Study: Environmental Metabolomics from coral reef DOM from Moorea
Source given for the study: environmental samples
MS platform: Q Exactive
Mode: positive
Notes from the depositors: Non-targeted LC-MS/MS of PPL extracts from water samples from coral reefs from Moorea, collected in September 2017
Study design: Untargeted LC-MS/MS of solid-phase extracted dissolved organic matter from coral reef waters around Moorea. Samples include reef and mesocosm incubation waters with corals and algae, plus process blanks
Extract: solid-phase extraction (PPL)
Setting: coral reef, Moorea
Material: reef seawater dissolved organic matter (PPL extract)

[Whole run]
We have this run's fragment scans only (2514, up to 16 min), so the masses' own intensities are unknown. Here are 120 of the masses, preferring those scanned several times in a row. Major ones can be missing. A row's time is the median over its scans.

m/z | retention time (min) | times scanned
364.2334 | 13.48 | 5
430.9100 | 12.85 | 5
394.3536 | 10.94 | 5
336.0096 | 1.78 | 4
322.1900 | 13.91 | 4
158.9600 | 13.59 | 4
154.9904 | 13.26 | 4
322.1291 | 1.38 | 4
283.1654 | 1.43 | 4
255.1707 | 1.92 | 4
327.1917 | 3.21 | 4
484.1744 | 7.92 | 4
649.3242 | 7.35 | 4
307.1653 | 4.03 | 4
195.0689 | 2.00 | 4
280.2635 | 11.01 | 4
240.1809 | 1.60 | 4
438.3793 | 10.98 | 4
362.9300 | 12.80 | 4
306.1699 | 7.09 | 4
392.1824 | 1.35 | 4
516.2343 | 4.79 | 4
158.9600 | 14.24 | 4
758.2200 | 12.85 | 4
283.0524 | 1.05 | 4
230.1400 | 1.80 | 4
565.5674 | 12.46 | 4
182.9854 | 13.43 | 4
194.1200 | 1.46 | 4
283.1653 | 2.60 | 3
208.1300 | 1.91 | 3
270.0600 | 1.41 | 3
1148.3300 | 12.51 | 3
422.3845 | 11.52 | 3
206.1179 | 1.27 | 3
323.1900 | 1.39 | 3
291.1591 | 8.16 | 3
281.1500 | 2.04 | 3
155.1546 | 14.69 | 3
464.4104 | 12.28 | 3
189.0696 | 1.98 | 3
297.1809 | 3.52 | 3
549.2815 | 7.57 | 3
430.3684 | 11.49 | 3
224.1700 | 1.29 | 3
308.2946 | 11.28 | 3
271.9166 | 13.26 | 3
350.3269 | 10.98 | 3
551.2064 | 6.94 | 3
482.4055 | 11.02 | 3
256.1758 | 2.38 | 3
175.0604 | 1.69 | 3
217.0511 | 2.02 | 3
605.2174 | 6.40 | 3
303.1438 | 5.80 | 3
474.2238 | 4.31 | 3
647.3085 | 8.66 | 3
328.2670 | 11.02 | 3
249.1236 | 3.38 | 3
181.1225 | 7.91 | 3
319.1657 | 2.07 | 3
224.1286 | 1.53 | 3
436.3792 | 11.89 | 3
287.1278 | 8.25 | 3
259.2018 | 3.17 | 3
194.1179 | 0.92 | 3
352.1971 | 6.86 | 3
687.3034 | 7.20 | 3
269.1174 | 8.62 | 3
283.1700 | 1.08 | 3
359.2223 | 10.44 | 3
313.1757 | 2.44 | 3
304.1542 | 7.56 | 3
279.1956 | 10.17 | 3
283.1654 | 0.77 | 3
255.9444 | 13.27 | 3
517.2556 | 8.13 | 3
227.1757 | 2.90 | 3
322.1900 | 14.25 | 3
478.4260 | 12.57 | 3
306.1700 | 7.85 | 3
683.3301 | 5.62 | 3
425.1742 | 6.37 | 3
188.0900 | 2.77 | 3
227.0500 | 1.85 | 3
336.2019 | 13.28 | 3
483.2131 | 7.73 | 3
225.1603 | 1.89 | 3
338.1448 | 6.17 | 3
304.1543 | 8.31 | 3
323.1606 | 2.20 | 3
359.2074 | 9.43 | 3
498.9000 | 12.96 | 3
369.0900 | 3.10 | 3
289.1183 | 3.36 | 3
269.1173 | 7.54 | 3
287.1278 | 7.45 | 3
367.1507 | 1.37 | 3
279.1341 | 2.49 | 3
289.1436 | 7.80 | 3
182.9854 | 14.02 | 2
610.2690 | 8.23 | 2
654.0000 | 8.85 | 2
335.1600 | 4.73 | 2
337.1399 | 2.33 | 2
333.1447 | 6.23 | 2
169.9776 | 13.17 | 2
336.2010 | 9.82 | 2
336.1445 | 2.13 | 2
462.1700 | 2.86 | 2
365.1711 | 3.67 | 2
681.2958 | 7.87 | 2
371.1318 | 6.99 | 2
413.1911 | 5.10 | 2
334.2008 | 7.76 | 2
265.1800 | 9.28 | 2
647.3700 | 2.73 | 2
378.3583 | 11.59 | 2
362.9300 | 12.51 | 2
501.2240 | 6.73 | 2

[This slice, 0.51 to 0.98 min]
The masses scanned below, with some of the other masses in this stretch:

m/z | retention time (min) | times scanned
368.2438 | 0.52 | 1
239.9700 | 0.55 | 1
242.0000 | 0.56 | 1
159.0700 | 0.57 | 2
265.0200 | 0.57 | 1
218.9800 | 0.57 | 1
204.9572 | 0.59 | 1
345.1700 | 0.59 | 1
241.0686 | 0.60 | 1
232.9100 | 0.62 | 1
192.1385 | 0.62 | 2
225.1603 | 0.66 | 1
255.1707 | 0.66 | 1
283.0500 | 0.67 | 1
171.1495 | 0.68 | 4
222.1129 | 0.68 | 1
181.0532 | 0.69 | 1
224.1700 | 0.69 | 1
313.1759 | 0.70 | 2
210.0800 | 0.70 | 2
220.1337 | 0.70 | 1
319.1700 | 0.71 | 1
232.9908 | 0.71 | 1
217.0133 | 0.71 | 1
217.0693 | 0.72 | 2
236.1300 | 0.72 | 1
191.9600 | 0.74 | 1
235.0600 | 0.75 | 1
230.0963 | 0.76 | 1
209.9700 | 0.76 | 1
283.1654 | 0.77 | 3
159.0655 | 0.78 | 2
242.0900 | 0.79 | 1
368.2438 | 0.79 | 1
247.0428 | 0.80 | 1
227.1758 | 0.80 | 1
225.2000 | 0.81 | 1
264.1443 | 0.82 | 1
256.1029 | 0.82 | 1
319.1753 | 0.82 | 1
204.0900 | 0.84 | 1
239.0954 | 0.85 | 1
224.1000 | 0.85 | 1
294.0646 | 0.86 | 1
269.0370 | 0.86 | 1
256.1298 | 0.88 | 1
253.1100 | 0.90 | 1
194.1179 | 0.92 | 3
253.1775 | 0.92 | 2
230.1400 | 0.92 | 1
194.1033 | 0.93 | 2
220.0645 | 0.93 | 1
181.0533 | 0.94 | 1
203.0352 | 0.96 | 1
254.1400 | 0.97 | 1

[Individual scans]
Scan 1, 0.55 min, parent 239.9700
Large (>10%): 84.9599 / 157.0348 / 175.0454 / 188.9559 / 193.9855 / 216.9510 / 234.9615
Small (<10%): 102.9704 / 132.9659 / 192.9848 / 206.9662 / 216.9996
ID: Likely inorganic or metal-containing ion.

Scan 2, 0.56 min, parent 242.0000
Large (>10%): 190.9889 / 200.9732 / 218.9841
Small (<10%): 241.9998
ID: Likely inorganic or metal-containing ion.

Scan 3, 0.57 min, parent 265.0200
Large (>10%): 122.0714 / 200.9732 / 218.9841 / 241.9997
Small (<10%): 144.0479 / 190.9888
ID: Likely inorganic or metal-containing ion. This scan alone may not settle the call.

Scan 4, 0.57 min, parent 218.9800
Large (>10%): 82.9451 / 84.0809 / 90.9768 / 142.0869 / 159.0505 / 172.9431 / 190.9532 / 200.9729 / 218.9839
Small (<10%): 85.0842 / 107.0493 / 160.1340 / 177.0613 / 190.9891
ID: Likely inorganic or metal-containing ion. This scan alone may not settle the call.

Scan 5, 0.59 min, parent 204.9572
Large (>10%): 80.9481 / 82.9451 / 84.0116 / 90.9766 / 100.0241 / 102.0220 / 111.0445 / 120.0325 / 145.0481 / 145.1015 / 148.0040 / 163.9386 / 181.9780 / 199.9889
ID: Likely inorganic or metal-containing ion. This scan alone may not settle the call.

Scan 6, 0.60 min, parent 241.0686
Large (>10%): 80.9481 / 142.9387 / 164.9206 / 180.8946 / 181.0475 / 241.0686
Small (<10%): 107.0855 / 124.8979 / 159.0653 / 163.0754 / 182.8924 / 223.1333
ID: Ion formula C9H14NaO6+; adduct and structure open. This scan alone may not settle the call. Much of the strong signal is not assigned to this ion.

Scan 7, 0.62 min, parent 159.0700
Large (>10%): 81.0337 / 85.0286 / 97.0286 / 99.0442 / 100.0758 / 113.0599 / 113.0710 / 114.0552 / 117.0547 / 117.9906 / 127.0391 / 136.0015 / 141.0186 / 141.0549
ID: Likely inorganic or metal-containing ion. This scan alone may not settle the call.

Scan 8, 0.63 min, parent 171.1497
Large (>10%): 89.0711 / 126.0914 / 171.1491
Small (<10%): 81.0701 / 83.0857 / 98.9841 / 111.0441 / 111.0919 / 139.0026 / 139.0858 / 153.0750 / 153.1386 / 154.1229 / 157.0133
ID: Ion C9H19N2O+, likely [M+H]+ of C9H18N2O; structure open.
Peaks: 171.1491 C9H19N2O+ precursor; 154.1229 C9H16NO+; 153.1386 C9H17N2+; 126.0914 C7H12NO+; 111.0919 C6H11N2+; 89.0711 C3H9N2O+; 83.0857 C6H11+; 81.0701 C6H9+

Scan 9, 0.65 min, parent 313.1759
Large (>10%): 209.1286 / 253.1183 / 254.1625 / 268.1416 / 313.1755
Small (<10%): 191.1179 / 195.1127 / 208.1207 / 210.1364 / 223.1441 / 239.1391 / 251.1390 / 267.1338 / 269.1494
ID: Best ion formula, uncertain: C15H25N2O5+.
Peaks: 313.1755 C15H25N2O5+ precursor; 269.1494 C13H21N2O4+; 268.1416 C13H20N2O4+•; 267.1338 C13H19N2O4+; 254.1625 C13H22N2O3+•; 253.1183 C12H17N2O4+; 251.1390 C13H19N2O3+; 239.1391 C12H19N2O3+; 223.1441 C12H19N2O2+; 210.1364 C11H18N2O2+•; 209.1286 C11H17N2O2+; 195.1127 C10H15N2O2+; 191.1179 C11H15N2O+

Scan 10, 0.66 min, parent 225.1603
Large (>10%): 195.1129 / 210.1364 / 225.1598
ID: Best ion formula, uncertain: C12H21N2O2+.
Peaks: 225.1598 C12H21N2O2+ precursor; 210.1364 C11H18N2O2+•; 195.1129 C10H15N2O2+

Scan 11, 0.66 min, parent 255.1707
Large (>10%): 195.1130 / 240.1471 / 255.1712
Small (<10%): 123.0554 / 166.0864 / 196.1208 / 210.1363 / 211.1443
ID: Best ion formula, uncertain: C13H23N2O3+.
Peaks: 255.1712 C13H23N2O3+ precursor; 240.1471 C12H20N2O3+•; 211.1443 C11H19N2O2+; 210.1363 C11H18N2O2+•; 196.1208 C10H16N2O2+•; 195.1130 C10H15N2O2+; 166.0864 C9H12NO2+; 123.0554 C6H7N2O+

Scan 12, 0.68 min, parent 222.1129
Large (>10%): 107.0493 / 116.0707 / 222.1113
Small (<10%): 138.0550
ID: Ion C12H16NO3+, likely [M+H]+ of C12H15NO3; structure open.
Peaks: 222.1113 C12H16NO3+ precursor; 138.0550 C7H8NO2+; 116.0707 C5H10NO2+; 107.0493 C7H7O+

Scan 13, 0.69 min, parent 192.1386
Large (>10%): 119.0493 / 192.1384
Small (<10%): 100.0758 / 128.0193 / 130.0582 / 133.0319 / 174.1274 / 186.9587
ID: Ion formula C12H18NO+; adduct and structure open. Likely class: Benzene and substituted derivatives.
Peaks: 192.1384 C12H18NO+ precursor; 174.1274 C12H16N+; 119.0493 C8H7O+; 100.0758 C5H10NO+

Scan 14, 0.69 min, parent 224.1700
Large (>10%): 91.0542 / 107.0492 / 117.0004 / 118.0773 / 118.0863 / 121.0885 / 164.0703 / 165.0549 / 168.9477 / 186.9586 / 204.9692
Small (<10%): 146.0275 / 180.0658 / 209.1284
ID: No formula scored well. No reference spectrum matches.

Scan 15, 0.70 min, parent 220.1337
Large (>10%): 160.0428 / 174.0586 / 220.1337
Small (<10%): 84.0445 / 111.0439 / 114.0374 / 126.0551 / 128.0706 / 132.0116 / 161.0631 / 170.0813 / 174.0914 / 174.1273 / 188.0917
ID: Best ion formula, uncertain: C13H18NO2+.

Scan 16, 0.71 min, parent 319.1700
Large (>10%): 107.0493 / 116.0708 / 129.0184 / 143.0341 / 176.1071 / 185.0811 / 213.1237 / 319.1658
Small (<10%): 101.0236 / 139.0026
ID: Fragments with one fitting formula: 143.0341 C6H7O4+, 116.0708 C5H10NO2+, 107.0493 C7H7O+, 101.0236 C4H5O3+. No formula scored well. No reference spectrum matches.

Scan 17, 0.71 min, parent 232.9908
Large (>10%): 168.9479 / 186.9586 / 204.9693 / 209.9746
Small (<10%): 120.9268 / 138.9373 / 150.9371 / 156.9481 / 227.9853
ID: Likely inorganic or metal-containing ion.

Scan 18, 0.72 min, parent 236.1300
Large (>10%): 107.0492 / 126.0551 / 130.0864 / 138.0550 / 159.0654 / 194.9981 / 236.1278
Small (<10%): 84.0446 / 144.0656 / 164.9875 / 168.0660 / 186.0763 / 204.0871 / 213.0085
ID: Ion C13H18NO3+, likely [M+H]+ of C13H17NO3; structure open.
Peaks: 236.1278 C13H18NO3+ precursor; 168.0660 C8H10NO3+; 144.0656 C6H10NO3+; 138.0550 C7H8NO2+; 130.0864 C6H12NO2+; 126.0551 C6H8NO2+; 107.0492 C7H7O+; 84.0446 C4H6NO+

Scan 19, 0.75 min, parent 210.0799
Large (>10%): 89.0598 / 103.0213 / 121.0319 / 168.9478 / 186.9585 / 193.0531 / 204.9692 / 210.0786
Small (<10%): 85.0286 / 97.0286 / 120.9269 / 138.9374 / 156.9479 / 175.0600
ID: Ion formula C7H16NO4S+; adduct and structure open. Likely class: Carboxylic acids and derivatives.
Peaks: 210.0786 C7H16NO4S+ precursor; 193.0531 C7H13O4S+; 121.0319 C4H9O2S+; 103.0213 C4H7OS+; 97.0286 C5H5O2+; 89.0598 C4H9O2+; 85.0286 C4H5O2+

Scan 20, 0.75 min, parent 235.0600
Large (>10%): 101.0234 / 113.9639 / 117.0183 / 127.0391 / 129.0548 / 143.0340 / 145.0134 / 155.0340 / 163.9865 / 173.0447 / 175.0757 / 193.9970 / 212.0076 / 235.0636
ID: Fragments with one fitting formula: 129.0548 C6H9O3+, 127.0391 C6H7O3+, 101.0234 C4H5O3+. No formula scored well. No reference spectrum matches.

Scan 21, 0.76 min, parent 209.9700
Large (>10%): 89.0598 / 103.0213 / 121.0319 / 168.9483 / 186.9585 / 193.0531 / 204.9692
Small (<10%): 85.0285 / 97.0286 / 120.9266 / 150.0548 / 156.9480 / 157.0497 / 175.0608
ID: No formula scored well. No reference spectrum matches.

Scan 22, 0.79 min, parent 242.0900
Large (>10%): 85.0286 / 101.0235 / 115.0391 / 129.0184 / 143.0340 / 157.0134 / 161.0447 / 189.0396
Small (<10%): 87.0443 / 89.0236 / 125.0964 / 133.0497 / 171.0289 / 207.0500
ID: Best ion formula, uncertain: C11H13N3NaO2+. This ion alone may not settle the call.
Peaks: 161.0447 C7H8NNaO2+•; 157.0134 C7H4NNaO2+•; 143.0340 C7H6NNaO+•; 129.0184 C6H4NNaO+•; 125.0964 C8H13O+; 115.0391 C6H6NNa+•; 101.0235 C5H4NNa+•; 87.0443 C4H7O2+; 85.0286 C4H5O2+

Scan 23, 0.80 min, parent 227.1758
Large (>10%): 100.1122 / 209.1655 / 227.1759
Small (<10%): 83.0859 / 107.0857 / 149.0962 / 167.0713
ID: Ion formula C12H23N2O2+; adduct and structure open.
Peaks: 227.1759 C12H23N2O2+ precursor; 209.1655 C12H21N2O+; 149.0962 C10H13O+; 107.0857 C8H11+; 100.1122 C6H14N+; 83.0859 C6H11+

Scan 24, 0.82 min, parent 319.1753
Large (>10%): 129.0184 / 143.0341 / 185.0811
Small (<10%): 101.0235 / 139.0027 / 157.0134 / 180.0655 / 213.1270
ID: Ion C15H27O7+, likely [M+H]+ of C15H26O7; structure open.
Structure candidates for C15H26O7 [M+H]+, most likely first: CCCCOC(=O)CC(O)(CC(=O)OCCCC)C(=O)OC (in silico) 12%; CCCCOC(=O)CC(O)(CC(=O)OC)C(=O)OCCCC (in silico) 7%; CCCCOC(CC(=O)OC)(CC(=O)OCCC)C(=O)OC 3%; none of these 78%
Peaks: 185.0811 C9H13O4+; 157.0134 C6H5O5+; 143.0341 C6H7O4+; 129.0184 C5H5O4+; 101.0235 C4H5O3+

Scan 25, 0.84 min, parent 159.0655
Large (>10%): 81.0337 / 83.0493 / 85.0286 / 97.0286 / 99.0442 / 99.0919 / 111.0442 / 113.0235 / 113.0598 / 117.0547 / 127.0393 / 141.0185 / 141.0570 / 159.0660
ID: Level 4: C7H11O4+.
Peaks: 159.0660 C7H11O4+ precursor; 127.0393 C6H7O3+; 117.0547 C5H9O3+; 113.0598 C6H9O2+; 113.0235 C5H5O3+; 111.0442 C6H7O2+; 99.0442 C5H7O2+; 97.0286 C5H5O2+; 85.0286 C4H5O2+; 83.0493 C5H7O+; 81.0337 C5H5O+

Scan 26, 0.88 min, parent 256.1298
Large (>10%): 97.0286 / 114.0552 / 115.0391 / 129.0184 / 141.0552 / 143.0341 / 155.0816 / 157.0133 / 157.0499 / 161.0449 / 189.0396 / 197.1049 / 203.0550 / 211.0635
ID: Best ion formula, uncertain: C11H18N3O4+. This ion alone may not settle the call.
Peaks: 197.1049 C10H15NO3+•; 157.0499 C7H9O4+; 155.0816 C7H11N2O2+; 143.0341 C6H7O4+; 141.0552 C7H9O3+; 129.0184 C5H5O4+; 115.0391 C5H7O3+; 114.0552 C5H8NO2+; 97.0286 C5H5O2+

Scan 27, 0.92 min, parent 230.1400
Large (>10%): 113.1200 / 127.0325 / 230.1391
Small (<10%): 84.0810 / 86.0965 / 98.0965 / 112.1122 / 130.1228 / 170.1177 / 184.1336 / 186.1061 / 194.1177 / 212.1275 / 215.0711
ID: Best ion formula, uncertain: C11H20NO4+. The call may need more than this one scan.
Peaks: 230.1391 C11H20NO4+ precursor; 212.1275 C11H18NO3+; 194.1177 C11H16NO2+; 184.1336 C10H18NO2+; 170.1177 C9H16NO2+; 130.1228 C7H16NO+; 112.1122 C7H14N+; 98.0965 C6H12N+; 86.0965 C5H12N+; 84.0810 C5H10N+

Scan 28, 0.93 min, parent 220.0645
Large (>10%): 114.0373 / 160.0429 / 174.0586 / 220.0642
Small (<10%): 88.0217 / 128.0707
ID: Ion C8H14NO4S+, likely [M+H]+ of C8H13NO4S; structure open.
Structure candidates for C8H13NO4S [M+H]+, most likely first: COC(=O)C(C)N1CSCC1C(=O)O (in silico) 16%; none of these 84%
Peaks: 220.0642 C8H14NO4S+ precursor; 174.0586 C7H12NO2S+; 160.0429 C6H10NO2S+; 128.0707 C6H10NO2+; 114.0373 C5H8NS+; 88.0217 C3H6NS+

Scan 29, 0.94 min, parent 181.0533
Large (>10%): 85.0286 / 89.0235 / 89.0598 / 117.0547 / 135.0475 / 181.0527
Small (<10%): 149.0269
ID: Ion formula C6H13O4S+; adduct and structure open.
Peaks: 181.0527 C6H13O4S+ precursor; 149.0269 C5H9O3S+; 135.0475 C5H11O2S+; 117.0547 C5H9O3+; 89.0598 C4H9O2+; 89.0235 C3H5O3+; 85.0286 C4H5O2+

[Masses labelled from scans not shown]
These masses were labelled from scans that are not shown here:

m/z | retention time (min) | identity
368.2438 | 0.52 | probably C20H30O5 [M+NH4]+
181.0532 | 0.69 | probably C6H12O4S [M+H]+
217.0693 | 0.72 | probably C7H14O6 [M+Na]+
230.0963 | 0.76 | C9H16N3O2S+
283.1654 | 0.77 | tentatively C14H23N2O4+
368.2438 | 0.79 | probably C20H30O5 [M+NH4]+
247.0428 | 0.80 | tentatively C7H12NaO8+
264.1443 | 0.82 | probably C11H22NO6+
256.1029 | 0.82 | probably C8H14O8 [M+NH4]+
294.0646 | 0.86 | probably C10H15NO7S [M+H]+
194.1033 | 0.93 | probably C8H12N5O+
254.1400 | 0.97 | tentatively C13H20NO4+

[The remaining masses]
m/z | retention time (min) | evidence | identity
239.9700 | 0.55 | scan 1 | probably an inorganic or metal-containing ion
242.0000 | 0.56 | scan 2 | probably an inorganic or metal-containing ion
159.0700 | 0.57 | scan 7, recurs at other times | probably an inorganic or metal-containing ion (perhaps background, or a peak's tail)
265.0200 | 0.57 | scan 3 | probably an inorganic or metal-containing ion
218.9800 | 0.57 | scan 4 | probably an inorganic or metal-containing ion
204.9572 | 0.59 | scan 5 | probably an inorganic or metal-containing ion
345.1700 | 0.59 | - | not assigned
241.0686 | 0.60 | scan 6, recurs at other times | probably C9H14NaO6+ (the spectrum may be mixed) (perhaps background, or a peak's tail)
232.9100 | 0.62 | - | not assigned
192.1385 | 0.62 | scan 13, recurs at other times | C12H18NO+ (perhaps background, or a peak's tail)
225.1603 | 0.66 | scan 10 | tentatively C12H21N2O2+
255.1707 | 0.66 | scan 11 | tentatively C13H23N2O3+
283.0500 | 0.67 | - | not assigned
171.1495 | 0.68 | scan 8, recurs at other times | probably C9H18N2O [M+H]+ (perhaps background, or a peak's tail)
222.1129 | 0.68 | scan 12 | probably C12H15NO3 [M+H]+
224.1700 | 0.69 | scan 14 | not assigned
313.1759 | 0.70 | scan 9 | tentatively C15H25N2O5+
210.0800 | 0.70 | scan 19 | C7H16NO4S+
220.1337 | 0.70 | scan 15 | tentatively C13H18NO2+
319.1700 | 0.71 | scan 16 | not assigned
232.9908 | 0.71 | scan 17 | probably an inorganic or metal-containing ion
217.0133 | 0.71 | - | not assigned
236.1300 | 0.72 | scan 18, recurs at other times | probably C13H17NO3 [M+H]+ (perhaps background, or a peak's tail)
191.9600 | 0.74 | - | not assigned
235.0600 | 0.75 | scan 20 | not assigned
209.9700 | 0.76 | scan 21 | not assigned
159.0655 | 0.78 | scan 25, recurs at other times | C7H11O4+ (perhaps background, or a peak's tail)
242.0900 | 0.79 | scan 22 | tentatively C11H13N3NaO2+
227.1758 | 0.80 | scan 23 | C12H23N2O2+
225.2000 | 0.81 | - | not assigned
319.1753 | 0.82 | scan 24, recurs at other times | probably C15H26O7 [M+H]+ (perhaps background, or a peak's tail)
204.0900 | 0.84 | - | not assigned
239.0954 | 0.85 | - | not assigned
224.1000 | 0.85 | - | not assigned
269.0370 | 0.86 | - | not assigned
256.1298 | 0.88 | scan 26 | tentatively C11H18N3O4+
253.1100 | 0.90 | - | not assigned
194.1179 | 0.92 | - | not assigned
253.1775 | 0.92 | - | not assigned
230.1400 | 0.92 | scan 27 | tentatively C11H20NO4+
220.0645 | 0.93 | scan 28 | probably C8H13NO4S [M+H]+
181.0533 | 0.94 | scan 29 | C6H13O4S+
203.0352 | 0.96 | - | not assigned